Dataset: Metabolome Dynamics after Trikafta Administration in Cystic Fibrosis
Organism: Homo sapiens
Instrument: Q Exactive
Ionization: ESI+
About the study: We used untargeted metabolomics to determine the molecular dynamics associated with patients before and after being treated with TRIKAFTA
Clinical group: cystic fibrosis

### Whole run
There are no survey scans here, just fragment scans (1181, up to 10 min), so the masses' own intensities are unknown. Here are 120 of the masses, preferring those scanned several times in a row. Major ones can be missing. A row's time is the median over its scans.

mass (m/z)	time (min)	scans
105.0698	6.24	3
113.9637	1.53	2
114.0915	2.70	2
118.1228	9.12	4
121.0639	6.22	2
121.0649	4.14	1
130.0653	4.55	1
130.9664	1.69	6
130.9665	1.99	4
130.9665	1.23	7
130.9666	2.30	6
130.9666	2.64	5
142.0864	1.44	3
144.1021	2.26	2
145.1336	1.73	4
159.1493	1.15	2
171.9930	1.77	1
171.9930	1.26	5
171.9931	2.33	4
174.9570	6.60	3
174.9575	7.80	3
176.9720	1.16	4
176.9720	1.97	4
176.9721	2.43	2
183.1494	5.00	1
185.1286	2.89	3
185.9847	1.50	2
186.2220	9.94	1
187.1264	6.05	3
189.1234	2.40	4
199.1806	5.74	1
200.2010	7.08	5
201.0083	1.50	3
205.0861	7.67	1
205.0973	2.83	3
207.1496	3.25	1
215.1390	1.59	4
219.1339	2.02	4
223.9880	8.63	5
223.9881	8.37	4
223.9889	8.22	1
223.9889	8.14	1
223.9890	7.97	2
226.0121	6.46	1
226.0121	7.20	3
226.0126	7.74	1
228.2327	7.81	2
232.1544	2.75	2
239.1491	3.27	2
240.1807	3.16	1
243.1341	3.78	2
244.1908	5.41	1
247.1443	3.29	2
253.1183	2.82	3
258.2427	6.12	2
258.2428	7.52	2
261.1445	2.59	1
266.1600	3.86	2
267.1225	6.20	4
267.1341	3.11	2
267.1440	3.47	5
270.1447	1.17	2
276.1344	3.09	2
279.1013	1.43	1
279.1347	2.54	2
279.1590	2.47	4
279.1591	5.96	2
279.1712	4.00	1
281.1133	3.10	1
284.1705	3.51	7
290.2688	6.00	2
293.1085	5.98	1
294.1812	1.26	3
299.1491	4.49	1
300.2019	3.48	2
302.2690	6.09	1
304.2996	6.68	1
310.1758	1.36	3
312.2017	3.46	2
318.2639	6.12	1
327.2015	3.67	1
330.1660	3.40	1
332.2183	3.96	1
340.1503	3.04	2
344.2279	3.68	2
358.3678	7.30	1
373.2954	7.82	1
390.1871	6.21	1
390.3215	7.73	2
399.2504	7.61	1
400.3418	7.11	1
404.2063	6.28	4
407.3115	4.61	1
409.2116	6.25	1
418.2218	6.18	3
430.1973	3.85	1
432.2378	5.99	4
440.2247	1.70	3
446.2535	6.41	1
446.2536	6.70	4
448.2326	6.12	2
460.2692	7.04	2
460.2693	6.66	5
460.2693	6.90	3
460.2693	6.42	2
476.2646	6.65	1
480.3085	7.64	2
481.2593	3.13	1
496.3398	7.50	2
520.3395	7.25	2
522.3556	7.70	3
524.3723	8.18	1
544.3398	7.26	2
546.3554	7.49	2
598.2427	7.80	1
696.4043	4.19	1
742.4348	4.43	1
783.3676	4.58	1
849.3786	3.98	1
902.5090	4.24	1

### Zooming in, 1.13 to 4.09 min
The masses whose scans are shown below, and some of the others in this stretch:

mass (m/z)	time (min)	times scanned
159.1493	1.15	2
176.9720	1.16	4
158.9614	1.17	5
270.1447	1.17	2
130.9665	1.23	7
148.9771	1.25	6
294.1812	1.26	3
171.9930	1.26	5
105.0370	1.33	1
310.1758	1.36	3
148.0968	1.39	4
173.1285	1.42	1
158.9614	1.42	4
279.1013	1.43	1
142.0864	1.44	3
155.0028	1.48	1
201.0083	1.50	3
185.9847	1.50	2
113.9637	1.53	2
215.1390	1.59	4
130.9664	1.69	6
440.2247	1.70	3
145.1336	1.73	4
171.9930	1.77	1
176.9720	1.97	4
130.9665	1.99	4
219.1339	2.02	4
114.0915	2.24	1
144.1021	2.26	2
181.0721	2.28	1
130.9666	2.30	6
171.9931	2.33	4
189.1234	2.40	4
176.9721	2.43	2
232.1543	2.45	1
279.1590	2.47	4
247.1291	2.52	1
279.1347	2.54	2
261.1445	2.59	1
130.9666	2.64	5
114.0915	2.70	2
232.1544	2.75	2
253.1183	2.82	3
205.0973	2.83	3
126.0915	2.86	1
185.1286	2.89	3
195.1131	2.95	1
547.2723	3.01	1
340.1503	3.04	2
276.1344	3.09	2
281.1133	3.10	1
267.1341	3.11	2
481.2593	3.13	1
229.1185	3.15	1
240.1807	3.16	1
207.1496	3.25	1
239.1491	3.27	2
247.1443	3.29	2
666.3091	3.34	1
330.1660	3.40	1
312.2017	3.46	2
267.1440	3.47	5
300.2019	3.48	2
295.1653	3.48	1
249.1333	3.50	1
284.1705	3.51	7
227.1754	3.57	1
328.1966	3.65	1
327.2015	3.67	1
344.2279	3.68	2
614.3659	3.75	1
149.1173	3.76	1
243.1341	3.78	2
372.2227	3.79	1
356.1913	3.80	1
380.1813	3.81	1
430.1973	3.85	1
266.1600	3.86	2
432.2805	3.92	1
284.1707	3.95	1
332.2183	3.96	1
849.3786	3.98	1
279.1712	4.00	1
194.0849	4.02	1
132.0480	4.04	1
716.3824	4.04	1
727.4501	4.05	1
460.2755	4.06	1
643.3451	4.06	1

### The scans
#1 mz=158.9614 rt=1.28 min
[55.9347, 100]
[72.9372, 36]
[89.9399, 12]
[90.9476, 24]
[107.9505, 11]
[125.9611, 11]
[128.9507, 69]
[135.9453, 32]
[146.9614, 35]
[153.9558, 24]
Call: Reads as salt cluster ion. Estimated probability 0.80.

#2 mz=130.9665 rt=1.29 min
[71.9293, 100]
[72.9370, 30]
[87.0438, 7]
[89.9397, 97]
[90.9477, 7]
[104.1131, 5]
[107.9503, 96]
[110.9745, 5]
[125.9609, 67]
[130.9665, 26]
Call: Reads as inorganic or metal-containing ion. Estimated probability 0.80.

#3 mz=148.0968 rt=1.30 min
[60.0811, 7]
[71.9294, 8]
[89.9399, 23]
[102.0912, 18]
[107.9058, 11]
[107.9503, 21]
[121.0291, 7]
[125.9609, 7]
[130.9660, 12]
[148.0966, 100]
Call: The ion is C6H14NO3+. A better scan would help confirm this.

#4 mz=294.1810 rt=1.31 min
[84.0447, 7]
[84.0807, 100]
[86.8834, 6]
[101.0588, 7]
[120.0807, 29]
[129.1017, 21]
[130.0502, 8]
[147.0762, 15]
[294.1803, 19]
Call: Likely formula C15H23N3O3 ([M+H]+, ion C15H24N3O3+). Estimated probability 0.98. Class: Carboxylic acids and derivatives.
Peak assignments: 84.0447 C4H6NO+; 84.0807 C5H10N+; 101.0588 C5H9O2+; 120.0807 C8H10N+; 129.1017 C6H13N2O+; 130.0502 C5H8NO3+; 147.0762 C5H11N2O3+; 294.1803 precursor
Candidates for C15H23N3O3 [M+H]+, with the chance of each: Lysylphenylalanine, NCCCCC(N)C(=O)NC(Cc1ccccc1)C(=O)O: 47%; phenylalanyllysine, NCCCCC(NC(=O)C(N)Cc1ccccc1)C(=O)O: 11%; other: 42%

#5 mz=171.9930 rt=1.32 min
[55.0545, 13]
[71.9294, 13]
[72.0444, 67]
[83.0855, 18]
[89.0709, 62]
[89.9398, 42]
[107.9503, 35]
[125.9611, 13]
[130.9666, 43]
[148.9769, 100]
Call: Reads as inorganic or metal-containing ion. Estimated probability 0.80.

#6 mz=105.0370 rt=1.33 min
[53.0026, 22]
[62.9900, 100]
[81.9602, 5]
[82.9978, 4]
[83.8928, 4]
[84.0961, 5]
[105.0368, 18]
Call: Likely formula C4H8OS ([M+H]+, ion C4H9OS+). Estimated probability 0.99.
Peak assignments: 62.9900 CH3OS+ (loss of C3H6); 105.0368 precursor
Candidates for C4H8OS [M+H]+, with the chance of each: tetrahydrothiophene 1-oxide, O=S1CCCC1: 41%; cyclopropyloxymethanethiol, SCOC1CC1: 3%; other: 56%

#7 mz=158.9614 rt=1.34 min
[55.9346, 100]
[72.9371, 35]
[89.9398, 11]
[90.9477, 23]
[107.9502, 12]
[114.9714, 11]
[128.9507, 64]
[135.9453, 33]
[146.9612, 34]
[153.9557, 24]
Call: Reads as salt cluster ion. Estimated probability 0.80.

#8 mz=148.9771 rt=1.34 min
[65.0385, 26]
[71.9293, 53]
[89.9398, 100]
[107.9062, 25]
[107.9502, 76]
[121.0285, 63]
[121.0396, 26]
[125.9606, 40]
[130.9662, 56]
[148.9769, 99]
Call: Reads as inorganic or metal-containing ion. Estimated probability 0.80.

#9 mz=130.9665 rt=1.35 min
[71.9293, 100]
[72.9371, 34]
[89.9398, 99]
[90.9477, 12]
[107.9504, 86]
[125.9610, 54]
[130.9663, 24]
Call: Reads as inorganic or metal-containing ion. Estimated probability 0.80.

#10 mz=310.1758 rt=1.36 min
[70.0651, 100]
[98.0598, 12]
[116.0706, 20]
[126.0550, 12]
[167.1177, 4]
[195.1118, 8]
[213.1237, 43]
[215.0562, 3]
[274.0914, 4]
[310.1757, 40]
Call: [M+H]+ of C15H23N3O4; probably Pro-Pro-Pro, O=C(O)C1CCCN1C(=O)C1CCCN1C(=O)C1CCCN1 or a near isomer. Estimated probability 0.79.
Peak assignments: 70.0651 C4H8N+; 98.0598 C5H8NO+; 116.0706 C5H10NO2+; 126.0550 C6H8NO2+; 195.1118 C10H15N2O2+; 213.1237 C10H17N2O3+ (loss of C5H7NO); 310.1757 precursor

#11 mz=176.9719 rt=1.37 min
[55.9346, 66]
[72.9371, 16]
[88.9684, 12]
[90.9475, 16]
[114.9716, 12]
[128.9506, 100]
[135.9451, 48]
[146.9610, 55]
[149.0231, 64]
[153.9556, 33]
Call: Reads as inorganic or metal-containing ion. Estimated probability 0.80.

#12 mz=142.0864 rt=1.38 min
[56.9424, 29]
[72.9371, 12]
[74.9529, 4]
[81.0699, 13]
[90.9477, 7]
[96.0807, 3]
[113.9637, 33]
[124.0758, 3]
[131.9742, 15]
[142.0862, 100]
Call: Ion formula probably C7H12NO2+. A better scan would help confirm this.

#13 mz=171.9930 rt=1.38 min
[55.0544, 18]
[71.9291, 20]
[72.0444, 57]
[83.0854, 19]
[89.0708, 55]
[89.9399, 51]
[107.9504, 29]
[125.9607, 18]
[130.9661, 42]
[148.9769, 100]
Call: Reads as inorganic or metal-containing ion. Estimated probability 0.80.

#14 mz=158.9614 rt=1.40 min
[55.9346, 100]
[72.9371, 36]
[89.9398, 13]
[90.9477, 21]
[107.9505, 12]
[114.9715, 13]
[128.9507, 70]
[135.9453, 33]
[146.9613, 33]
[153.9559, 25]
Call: Reads as salt cluster ion. Estimated probability 0.80.

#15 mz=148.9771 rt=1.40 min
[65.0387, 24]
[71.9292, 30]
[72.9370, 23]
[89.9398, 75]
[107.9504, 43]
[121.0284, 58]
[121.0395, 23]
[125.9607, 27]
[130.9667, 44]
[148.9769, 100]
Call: Reads as inorganic or metal-containing ion. Estimated probability 0.80.

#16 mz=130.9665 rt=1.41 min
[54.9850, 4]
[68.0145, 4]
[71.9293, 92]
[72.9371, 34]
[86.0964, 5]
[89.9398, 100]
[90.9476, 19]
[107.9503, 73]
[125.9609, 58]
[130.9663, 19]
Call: Reads as inorganic or metal-containing ion. Estimated probability 0.80.

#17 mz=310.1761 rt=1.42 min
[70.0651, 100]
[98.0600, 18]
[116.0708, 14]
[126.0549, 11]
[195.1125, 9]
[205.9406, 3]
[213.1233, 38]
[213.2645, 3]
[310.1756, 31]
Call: [M+H]+ of C15H23N3O4; probably Pro-Pro-Pro, O=C(O)C1CCCN1C(=O)C1CCCN1C(=O)C1CCCN1 or a near isomer. Estimated probability 0.79.
Peak assignments: 70.0651 C4H8N+; 98.0600 C5H8NO+; 116.0708 C5H10NO2+; 126.0549 C6H8NO2+; 195.1125 C10H15N2O2+; 213.1233 C10H17N2O3+ (loss of C5H7NO); 310.1756 precursor

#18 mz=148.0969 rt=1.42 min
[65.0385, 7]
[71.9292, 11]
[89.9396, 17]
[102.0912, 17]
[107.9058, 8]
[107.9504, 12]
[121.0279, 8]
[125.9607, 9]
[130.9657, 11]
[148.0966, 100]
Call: The ion is C6H14NO3+. A better scan would help confirm this.

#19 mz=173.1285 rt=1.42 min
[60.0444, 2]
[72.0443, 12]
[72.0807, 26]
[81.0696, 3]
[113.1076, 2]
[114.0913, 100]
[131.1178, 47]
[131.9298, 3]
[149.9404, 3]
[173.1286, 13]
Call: Neutral formula C8H16N2O2 ([M+H]+); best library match N-(4-acetamidobutyl)acetamide, SMILES CC(=O)NCCCCNC(C)=O.
Peak assignments: 72.0443 C3H6NO+; 72.0807 C4H10N+; 113.1076 C6H13N2+ (loss of C2H4O2); 114.0913 C6H12NO+ (loss of C2H5NO); 131.1178 C6H15N2O+ (loss of C2H2O); 173.1286 precursor

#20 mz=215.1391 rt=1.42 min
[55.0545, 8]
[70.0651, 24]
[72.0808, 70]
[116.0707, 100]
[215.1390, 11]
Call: [M+H]+ of C10H18N2O3; probably Valylproline, CC(C)C(N)C(=O)N1CCCC1C(=O)O or a near isomer. Estimated probability 0.77.
Peak assignments: 55.0545 C4H7+; 70.0651 C4H8N+; 72.0808 C4H10N+; 116.0707 C5H10NO2+ (loss of C5H9NO); 215.1390 precursor

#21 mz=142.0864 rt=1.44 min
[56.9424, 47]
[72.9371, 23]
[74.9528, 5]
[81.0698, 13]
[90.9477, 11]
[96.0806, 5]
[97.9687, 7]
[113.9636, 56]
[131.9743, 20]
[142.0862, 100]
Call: Ion formula probably C7H12NO2+. Much of the strong signal is not assigned to this ion.

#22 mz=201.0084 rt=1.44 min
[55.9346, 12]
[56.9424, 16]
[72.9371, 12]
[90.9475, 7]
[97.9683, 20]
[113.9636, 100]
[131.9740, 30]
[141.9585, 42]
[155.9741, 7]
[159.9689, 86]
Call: Reads as inorganic or metal-containing ion. Estimated probability 0.80.

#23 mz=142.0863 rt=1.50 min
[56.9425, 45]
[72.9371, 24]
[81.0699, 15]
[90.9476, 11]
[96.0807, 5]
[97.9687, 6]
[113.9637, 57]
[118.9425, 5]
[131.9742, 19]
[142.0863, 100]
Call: Ion formula probably C7H12NO2+. Much of the strong signal is not assigned to this ion.

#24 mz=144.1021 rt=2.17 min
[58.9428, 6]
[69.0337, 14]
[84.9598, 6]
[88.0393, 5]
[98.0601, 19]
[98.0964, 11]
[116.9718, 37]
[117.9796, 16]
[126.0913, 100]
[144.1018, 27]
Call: The ion is C7H14NO2+. Estimated probability 1.00.
Peak assignments: 69.0337 C4H5O+ (loss of C3H9NO); 88.0393 C3H6NO2+ (loss of C4H8); 98.0601 C5H8NO+ (loss of C2H6O); 98.0964 C6H12N+ (loss of CH2O2); 126.0913 C7H12NO+ (loss of H2O); 144.1018 precursor

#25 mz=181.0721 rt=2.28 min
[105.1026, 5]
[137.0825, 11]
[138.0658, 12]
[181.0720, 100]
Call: [M+H]+ of C7H8N4O2, probably Theobromine, Cn1cnc2c1c(=O)[nH]c(=O)n2C. Estimated probability 0.87.
Peak assignments: 137.0825 C6H9N4+ (loss of CO2); 138.0658 C6H8N3O+ (loss of HNCO); 181.0720 precursor
Candidates for C7H8N4O2 [M+H]+, with the chance of each: Theobromine, Cn1cnc2c1c(=O)[nH]c(=O)n2C: 87%; 3,9-dimethylpurine-2,6-dione, Cn1cnc2c(=O)[nH]c(=O)n(C)c21: 4%; other: 9%

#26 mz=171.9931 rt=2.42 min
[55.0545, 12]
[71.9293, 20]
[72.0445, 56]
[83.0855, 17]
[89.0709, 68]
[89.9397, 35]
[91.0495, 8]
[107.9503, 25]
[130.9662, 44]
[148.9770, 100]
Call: Reads as inorganic or metal-containing ion. Estimated probability 0.80.

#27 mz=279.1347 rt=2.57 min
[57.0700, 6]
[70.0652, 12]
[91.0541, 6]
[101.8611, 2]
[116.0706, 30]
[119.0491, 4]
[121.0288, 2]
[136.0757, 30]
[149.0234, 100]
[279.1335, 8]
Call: Likely formula C14H18N2O4 ([M+H]+, ion C14H19N2O4+). Estimated probability 0.88.
Peak assignments: 57.0700 C4H9+; 70.0652 C4H8N+; 91.0541 C7H7+; 116.0706 C5H10NO2+; 136.0757 C8H10NO+; 149.0234 C8H5O3+; 279.1335 precursor
Candidates for C14H18N2O4 [M+H]+, with the chance of each: tyrosyl-proline, NC(Cc1ccc(O)cc1)C(=O)N1CCCC1C(=O)O: 26%; other: 74%

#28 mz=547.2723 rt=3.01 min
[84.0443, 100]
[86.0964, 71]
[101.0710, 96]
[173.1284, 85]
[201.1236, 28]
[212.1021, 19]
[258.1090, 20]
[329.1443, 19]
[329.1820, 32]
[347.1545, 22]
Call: Likely formula C22H38N6O10 ([M+H]+, ion C22H39N6O10+). Estimated probability 0.99.
Peak assignments: 84.0443 C4H6NO+; 86.0964 C5H12N+; 101.0710 C4H9N2O+; 173.1284 C8H17N2O2+; 201.1236 C9H17N2O3+; 212.1021 C9H14N3O3+; 258.1090 C10H16N3O5+; 329.1443 C12H25O10+; 329.1820 C14H25N4O5+
Candidates for C22H38N6O10 [M+H]+, with the chance of each: CC(C)CC(NC(=O)C(N)CO)C(=O)NC(CCC(N)=O)C(=O)NC(CCC(=O)O)C(=O)NC(C)C(=O)O (in silico): 17%; other: 83%

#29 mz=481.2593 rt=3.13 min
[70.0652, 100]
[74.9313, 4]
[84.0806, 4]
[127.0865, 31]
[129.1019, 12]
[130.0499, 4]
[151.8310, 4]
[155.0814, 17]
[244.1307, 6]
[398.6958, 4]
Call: Fragments with one fitting formula: 155.0814 C7H11N2O2+, 129.1019 C6H13N2O+, 127.0865 C6H11N2O+, 70.0652 C4H8N+. Often a marker: 70.0652 (proline immonium); isomers are possible. Ranked ion formulas (unconfirmed): C27H39ClN2NaO2+ 0.09. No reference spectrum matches.

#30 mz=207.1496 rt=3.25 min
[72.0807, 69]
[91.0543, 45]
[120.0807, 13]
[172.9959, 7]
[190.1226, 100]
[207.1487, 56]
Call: Likely formula C12H18N2O ([M+H]+, ion C12H19N2O+). Estimated probability 1.00.
Peak assignments: 72.0807 C4H10N+; 91.0543 C7H7+; 120.0807 C8H10N+ (loss of C4H9NO); 190.1226 C12H16NO+ (loss of NH3); 207.1487 precursor
Candidates for C12H18N2O [M+H]+, with the chance of each: N-(4-aminobutyl)-2-phenylacetamide, NCCCCNC(=O)Cc1ccccc1 (in silico): 22%; other: 78%

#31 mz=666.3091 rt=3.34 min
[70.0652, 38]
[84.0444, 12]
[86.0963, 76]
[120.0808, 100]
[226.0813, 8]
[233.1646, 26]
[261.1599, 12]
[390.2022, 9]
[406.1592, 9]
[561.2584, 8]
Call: Fragments with one fitting formula: 120.0808 C8H10N+, 86.0963 C5H12N+, 84.0444 C4H6NO+, 70.0652 C4H8N+. Often a marker: 120.0808 (phenylalanine immonium), 86.0963 (leucine or isoleucine immonium), 70.0652 (proline immonium); isomers are possible. Formula: undetermined. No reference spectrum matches.

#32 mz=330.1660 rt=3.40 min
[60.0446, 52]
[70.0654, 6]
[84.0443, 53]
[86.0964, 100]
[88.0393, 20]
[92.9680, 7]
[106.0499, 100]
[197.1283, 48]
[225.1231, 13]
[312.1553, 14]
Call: The ion is C14H24N3O6+. Estimated probability 1.00.
Peak assignments: 60.0446 C2H6NO+; 70.0654 C4H8N+; 84.0443 C4H6NO+; 86.0964 C5H12N+; 88.0393 C3H6NO2+; 106.0499 C3H8NO3+; 197.1283 C10H17N2O2+; 225.1231 C11H17N2O3+; 312.1553 C14H22N3O5+ (loss of H2O)
Candidates, with the chance of each: Glu-Leu-Ser, CC(C)CC(NC(=O)C(N)CCC(=O)O)C(=O)NC(CO)C(=O)O as [M+H-H2O]+: 12%; CC(C)CC(NC(=O)C1CCC(=O)N1)C(=O)NC(CO)C(=O)O as [M+H]+ (in silico): 7%; Glu-Ile-Ser, CCC(C)C(NC(=O)C(N)CCC(=O)O)C(=O)NC(CO)C(=O)O as [M+H-H2O]+: 4%; other: 77%

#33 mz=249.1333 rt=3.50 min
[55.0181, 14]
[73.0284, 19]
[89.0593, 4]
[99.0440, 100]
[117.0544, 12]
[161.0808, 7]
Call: The ion is C11H21O6+. Estimated probability 0.99.
Peak assignments: 55.0181 C3H3O+; 73.0284 C3H5O2+; 89.0593 C4H9O2+; 99.0440 C5H7O2+; 117.0544 C5H9O3+; 161.0808 C7H13O4+ (loss of C4H8O2)

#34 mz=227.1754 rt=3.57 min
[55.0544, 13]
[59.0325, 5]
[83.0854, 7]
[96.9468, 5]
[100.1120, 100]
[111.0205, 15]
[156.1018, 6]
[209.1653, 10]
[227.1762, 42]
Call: The ion is C12H23N2O2+. Estimated probability 1.00.
Peak assignments: 55.0544 C4H7+; 83.0854 C6H11+; 100.1120 C6H14N+; 156.1018 C8H14NO2+ (loss of C4H9N); 209.1653 C12H21N2O+ (loss of H2O); 227.1762 precursor

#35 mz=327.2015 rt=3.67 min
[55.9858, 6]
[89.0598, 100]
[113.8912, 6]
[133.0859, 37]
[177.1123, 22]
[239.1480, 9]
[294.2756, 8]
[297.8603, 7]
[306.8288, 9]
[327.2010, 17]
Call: [M+H]+ of C14H30O8: heptaethylene glycol, OCCOCCOCCOCCOCCOCCOCCO. Estimated probability 0.94.
Peak assignments: 89.0598 C4H9O2+; 133.0859 C6H13O3+; 177.1123 C8H17O4+; 239.1480 C10H23O6+ (loss of C4H8O2); 327.2010 precursor
Candidates for C14H30O8 [M+H]+, with the chance of each: heptaethylene glycol, OCCOCCOCCOCCOCCOCCOCCO: 94%; other: 6%

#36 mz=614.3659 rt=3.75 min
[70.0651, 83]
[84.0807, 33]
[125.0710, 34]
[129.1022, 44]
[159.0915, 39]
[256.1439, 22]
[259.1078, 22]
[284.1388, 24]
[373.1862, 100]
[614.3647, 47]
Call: Likely formula C31H47N7O6 ([M+H]+, ion C31H48N7O6+). Estimated probability 0.98.
Peak assignments: 70.0651 C4H8N+; 84.0807 C5H10N+; 125.0710 C6H9N2O+; 129.1022 C6H13N2O+; 159.0915 C10H11N2+; 256.1439 C15H18N3O+; 259.1078 C14H15N2O3+; 284.1388 C16H18N3O2+; 373.1862 C19H25N4O4+; 614.3647 precursor

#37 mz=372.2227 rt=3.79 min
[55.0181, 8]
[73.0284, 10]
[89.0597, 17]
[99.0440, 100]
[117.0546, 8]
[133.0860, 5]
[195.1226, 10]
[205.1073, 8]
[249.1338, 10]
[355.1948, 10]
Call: Likely formula C15H30O9 ([M+NH4]+, ion C15H34NO9+). Estimated probability 0.99.
Peak assignments: 55.0181 C3H3O+; 73.0284 C3H5O2+; 89.0597 C4H9O2+; 99.0440 C5H7O2+; 117.0546 C5H9O3+; 133.0860 C6H13O3+; 195.1226 C8H19O5+
Candidates for C15H30O9 [M+NH4]+, with the chance of each: O=C(O)CCOCCOCCOCCOCCOCCOCCO: 21%; O=C(CCOCCOCCO)OCCOCCOCCOCCO (in silico): 5%; O=C(CCOCCOCCOCCO)OCCOCCOCCO (in silico): 3%; O=C(CCOCCOCCOCCOCCO)OCCOCCO (in silico): 3%; other: 68%

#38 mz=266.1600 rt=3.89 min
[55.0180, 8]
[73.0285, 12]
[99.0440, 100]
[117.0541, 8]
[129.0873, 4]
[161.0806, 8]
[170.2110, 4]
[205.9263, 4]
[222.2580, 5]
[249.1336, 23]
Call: Likely formula C11H20O6 ([M+NH4]+, ion C11H24NO6+). Estimated probability 0.93.
Peak assignments: 55.0180 C3H3O+; 73.0285 C3H5O2+; 99.0440 C5H7O2+; 117.0541 C5H9O3+; 161.0806 C7H13O4+; 249.1336 C11H21O6+ (loss of NH3)
Candidates for C11H20O6 [M+NH4]+, with the chance of each: 2-[2-[2-(2-hydroxyethoxy)ethoxy]ethoxy]ethyl prop-2-enoate, C=CC(=O)OCCOCCOCCOCCO: 16%; O=C1CCOCCOCCOCCOCCO1 (in silico): 5%; other: 79%

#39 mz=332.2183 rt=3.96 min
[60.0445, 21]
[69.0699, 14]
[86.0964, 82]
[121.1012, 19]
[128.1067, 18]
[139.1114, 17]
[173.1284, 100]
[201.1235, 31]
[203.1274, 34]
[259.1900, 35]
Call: Likely formula C15H29N3O5 ([M+H]+, ion C15H30N3O5+). Estimated probability 0.94.
Peak assignments: 60.0445 C2H6NO+; 69.0699 C5H9+; 86.0964 C5H12N+; 121.1012 C9H13+; 128.1067 C7H14NO+; 139.1114 C9H15O+; 173.1284 C8H17N2O2+; 201.1235 C9H17N2O3+; 203.1274 C10H19O4+; 259.1900 C14H27O4+ (loss of CH3N3O)

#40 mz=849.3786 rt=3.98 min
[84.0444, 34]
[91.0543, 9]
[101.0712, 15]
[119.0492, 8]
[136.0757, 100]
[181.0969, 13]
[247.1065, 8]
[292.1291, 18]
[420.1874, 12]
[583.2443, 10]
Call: Likely formula C41H52N8O12 ([M+H]+, ion C41H53N8O12+). Estimated probability 0.95.
Peak assignments: 84.0444 C4H6NO+; 91.0543 C7H7+; 101.0712 C4H9N2O+; 119.0492 C8H7O+; 136.0757 C8H10NO+; 181.0969 C9H13N2O2+; 292.1291 C14H18N3O4+; 583.2443 C34H35N2O7+
Candidates for C41H52N8O12 [M+H]+, with the chance of each: CC(O)C(NC(=O)C(Cc1ccc(O)cc1)NC(=O)C(CCC(N)=O)NC(=O)C(CCC(N)=O)NC(=O)C(N)Cc1ccc(O)cc1)C(=O)NC(Cc1ccccc1)C(=O)O (in silico): 17%; other: 83%

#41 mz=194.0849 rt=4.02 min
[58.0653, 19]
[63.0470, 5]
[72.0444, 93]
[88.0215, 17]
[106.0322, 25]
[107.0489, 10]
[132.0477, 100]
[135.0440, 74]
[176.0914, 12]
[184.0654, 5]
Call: Likely formula C7H15NO3S ([M+H]+, ion C7H16NO3S+). Estimated probability 0.93.
Peak assignments: 58.0653 C3H8N+; 72.0444 C3H6NO+; 88.0215 C3H6NS+; 106.0322 C3H8NOS+ (loss of C4H8O2); 107.0489 C7H7O+; 132.0477 C5H10NOS+ (loss of C2H6O2)
Candidates for C7H15NO3S [M+H]+, with the chance of each: CN(C)C(=S)OCCOCCO (in silico): 10%; CC(OCCO)SC(=O)N(C)C (in silico): 3%; other: 87%

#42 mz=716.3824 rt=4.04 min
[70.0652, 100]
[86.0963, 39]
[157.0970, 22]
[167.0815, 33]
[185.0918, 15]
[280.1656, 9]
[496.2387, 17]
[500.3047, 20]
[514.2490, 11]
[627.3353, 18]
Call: Likely formula C31H53N7O12 ([M+H]+, ion C31H54N7O12+). Estimated probability 0.95.
Peak assignments: 70.0652 C4H8N+; 86.0963 C5H12N+; 157.0970 C7H13N2O2+; 167.0815 C8H11N2O2+; 185.0918 C8H13N2O3+; 280.1656 C14H22N3O3+; 514.2490 C22H36N5O9+; 627.3353 C28H47N6O10+ (loss of C3H7NO2)

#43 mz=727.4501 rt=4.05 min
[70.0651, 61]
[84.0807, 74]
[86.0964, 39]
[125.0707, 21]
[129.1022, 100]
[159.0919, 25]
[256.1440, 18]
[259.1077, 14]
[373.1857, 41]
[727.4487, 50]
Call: Fragments with one fitting formula: 159.0919 C10H11N2+, 129.1022 C6H13N2O+, 125.0707 C6H9N2O+, 86.0964 C5H12N+, 84.0807 C5H10N+, 70.0651 C4H8N+. Often a marker: 159.0919 (tryptophan immonium), 86.0964 (leucine or isoleucine immonium), 84.0807 (lysine or pipecolate immonium); isomers are possible. Formula: undetermined. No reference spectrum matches.

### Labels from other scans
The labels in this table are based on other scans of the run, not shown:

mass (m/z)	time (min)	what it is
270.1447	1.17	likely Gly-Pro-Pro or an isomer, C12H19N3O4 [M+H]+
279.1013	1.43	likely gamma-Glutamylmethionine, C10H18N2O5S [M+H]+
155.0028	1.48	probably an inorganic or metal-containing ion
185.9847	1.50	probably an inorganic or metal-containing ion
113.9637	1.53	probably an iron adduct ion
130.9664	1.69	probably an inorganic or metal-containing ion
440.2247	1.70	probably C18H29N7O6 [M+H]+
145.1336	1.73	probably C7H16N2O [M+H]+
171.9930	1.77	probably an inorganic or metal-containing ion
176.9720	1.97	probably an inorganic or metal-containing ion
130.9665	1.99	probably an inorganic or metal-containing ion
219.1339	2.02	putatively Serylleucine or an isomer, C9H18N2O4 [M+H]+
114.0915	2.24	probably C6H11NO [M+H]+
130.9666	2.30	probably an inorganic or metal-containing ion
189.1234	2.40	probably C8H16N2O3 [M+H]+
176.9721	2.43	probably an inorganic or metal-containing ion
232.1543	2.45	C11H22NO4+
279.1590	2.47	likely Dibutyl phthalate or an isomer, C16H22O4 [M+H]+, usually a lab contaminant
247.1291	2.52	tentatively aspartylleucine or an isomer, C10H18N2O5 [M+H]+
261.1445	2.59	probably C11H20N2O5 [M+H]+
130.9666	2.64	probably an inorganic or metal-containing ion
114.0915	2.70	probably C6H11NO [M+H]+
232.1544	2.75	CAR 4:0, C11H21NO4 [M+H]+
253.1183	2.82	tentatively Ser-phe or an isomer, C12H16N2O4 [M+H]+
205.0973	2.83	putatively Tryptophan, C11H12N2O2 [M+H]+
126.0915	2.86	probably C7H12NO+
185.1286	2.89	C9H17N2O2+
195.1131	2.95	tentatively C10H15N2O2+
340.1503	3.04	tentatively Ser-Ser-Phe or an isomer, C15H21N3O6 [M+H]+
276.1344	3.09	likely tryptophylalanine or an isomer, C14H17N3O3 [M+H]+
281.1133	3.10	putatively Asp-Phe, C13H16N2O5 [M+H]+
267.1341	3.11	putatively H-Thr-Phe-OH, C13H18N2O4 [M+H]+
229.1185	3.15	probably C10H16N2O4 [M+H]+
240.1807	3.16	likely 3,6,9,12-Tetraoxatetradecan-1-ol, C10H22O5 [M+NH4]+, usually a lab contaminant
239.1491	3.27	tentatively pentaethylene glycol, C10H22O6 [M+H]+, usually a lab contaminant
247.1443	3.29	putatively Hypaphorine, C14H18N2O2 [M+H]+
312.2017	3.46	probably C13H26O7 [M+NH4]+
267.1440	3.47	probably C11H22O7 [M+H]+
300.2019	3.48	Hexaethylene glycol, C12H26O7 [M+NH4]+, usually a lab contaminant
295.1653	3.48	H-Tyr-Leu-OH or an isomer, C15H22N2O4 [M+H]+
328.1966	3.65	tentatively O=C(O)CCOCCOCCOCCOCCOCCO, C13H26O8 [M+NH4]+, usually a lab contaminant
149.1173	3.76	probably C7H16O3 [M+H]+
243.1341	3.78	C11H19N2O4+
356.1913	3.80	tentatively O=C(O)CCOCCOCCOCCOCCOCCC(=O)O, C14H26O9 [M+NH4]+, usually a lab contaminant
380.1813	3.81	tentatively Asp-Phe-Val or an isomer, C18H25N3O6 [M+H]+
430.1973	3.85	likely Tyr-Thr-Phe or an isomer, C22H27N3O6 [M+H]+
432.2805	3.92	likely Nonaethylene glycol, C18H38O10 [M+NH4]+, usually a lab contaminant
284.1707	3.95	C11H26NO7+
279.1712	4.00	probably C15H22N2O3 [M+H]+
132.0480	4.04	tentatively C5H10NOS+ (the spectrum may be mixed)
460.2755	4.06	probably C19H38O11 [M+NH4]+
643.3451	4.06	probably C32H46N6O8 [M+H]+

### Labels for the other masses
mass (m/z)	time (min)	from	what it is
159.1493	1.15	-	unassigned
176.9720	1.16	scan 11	probably an inorganic or metal-containing ion
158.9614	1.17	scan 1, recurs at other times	probably a salt cluster ion (perhaps background, or a peak's tail)
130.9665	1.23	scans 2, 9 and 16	probably an inorganic or metal-containing ion
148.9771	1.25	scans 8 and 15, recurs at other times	probably an inorganic or metal-containing ion (perhaps background, or a peak's tail)
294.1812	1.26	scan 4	probably C15H23N3O3 [M+H]+
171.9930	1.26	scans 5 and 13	probably an inorganic or metal-containing ion
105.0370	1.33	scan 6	probably C4H8OS [M+H]+
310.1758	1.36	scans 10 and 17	likely Pro-Pro-Pro or an isomer, C15H23N3O4 [M+H]+
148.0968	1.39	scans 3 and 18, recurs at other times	probably C6H14NO3+ (perhaps background, or a peak's tail)
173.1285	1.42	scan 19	putatively N-(4-acetamidobutyl)acetamide, C8H16N2O2 [M+H]+
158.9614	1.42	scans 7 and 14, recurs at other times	probably a salt cluster ion (perhaps background, or a peak's tail)
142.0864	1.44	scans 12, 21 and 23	tentatively C7H12NO2+
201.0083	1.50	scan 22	probably an inorganic or metal-containing ion
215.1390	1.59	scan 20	likely Valylproline or an isomer, C10H18N2O3 [M+H]+
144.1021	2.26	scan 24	C7H14NO2+
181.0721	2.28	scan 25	likely Theobromine, C7H8N4O2 [M+H]+
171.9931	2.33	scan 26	probably an inorganic or metal-containing ion
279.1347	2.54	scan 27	probably C14H18N2O4 [M+H]+
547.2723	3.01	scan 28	probably C22H38N6O10 [M+H]+
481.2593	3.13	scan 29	unassigned
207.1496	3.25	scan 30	probably C12H18N2O [M+H]+
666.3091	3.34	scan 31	unassigned
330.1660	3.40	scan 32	C14H24N3O6+
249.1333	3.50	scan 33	C11H21O6+
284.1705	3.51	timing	probably [M+NH4]+ of the molecule that gives 267.1440 (C11H22O7)
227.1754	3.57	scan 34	C12H23N2O2+
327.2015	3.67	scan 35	heptaethylene glycol, C14H30O8 [M+H]+, usually a lab contaminant
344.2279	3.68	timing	probably [M+NH4]+ of the molecule that gives 327.2015 (heptaethylene glycol), usually a lab contaminant
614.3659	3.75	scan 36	probably C31H47N7O6 [M+H]+
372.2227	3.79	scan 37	probably C15H30O9 [M+NH4]+
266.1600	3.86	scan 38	probably C11H20O6 [M+NH4]+
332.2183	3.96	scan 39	probably C15H29N3O5 [M+H]+
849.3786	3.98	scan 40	probably C41H52N8O12 [M+H]+
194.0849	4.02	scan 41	probably C7H15NO3S [M+H]+
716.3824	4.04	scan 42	probably C31H53N7O12 [M+H]+
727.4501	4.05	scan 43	unassigned

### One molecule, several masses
- At 3.47 min, 2 masses probably come from one molecule, C11H22O7: 267.1440 [M+H]+ and 284.1705 [M+NH4]+.
- At 3.67 min, 2 masses probably come from one molecule, heptaethylene glycol (C14H30O8), usually a lab contaminant: 327.2015 [M+H]+ and 344.2279 [M+NH4]+.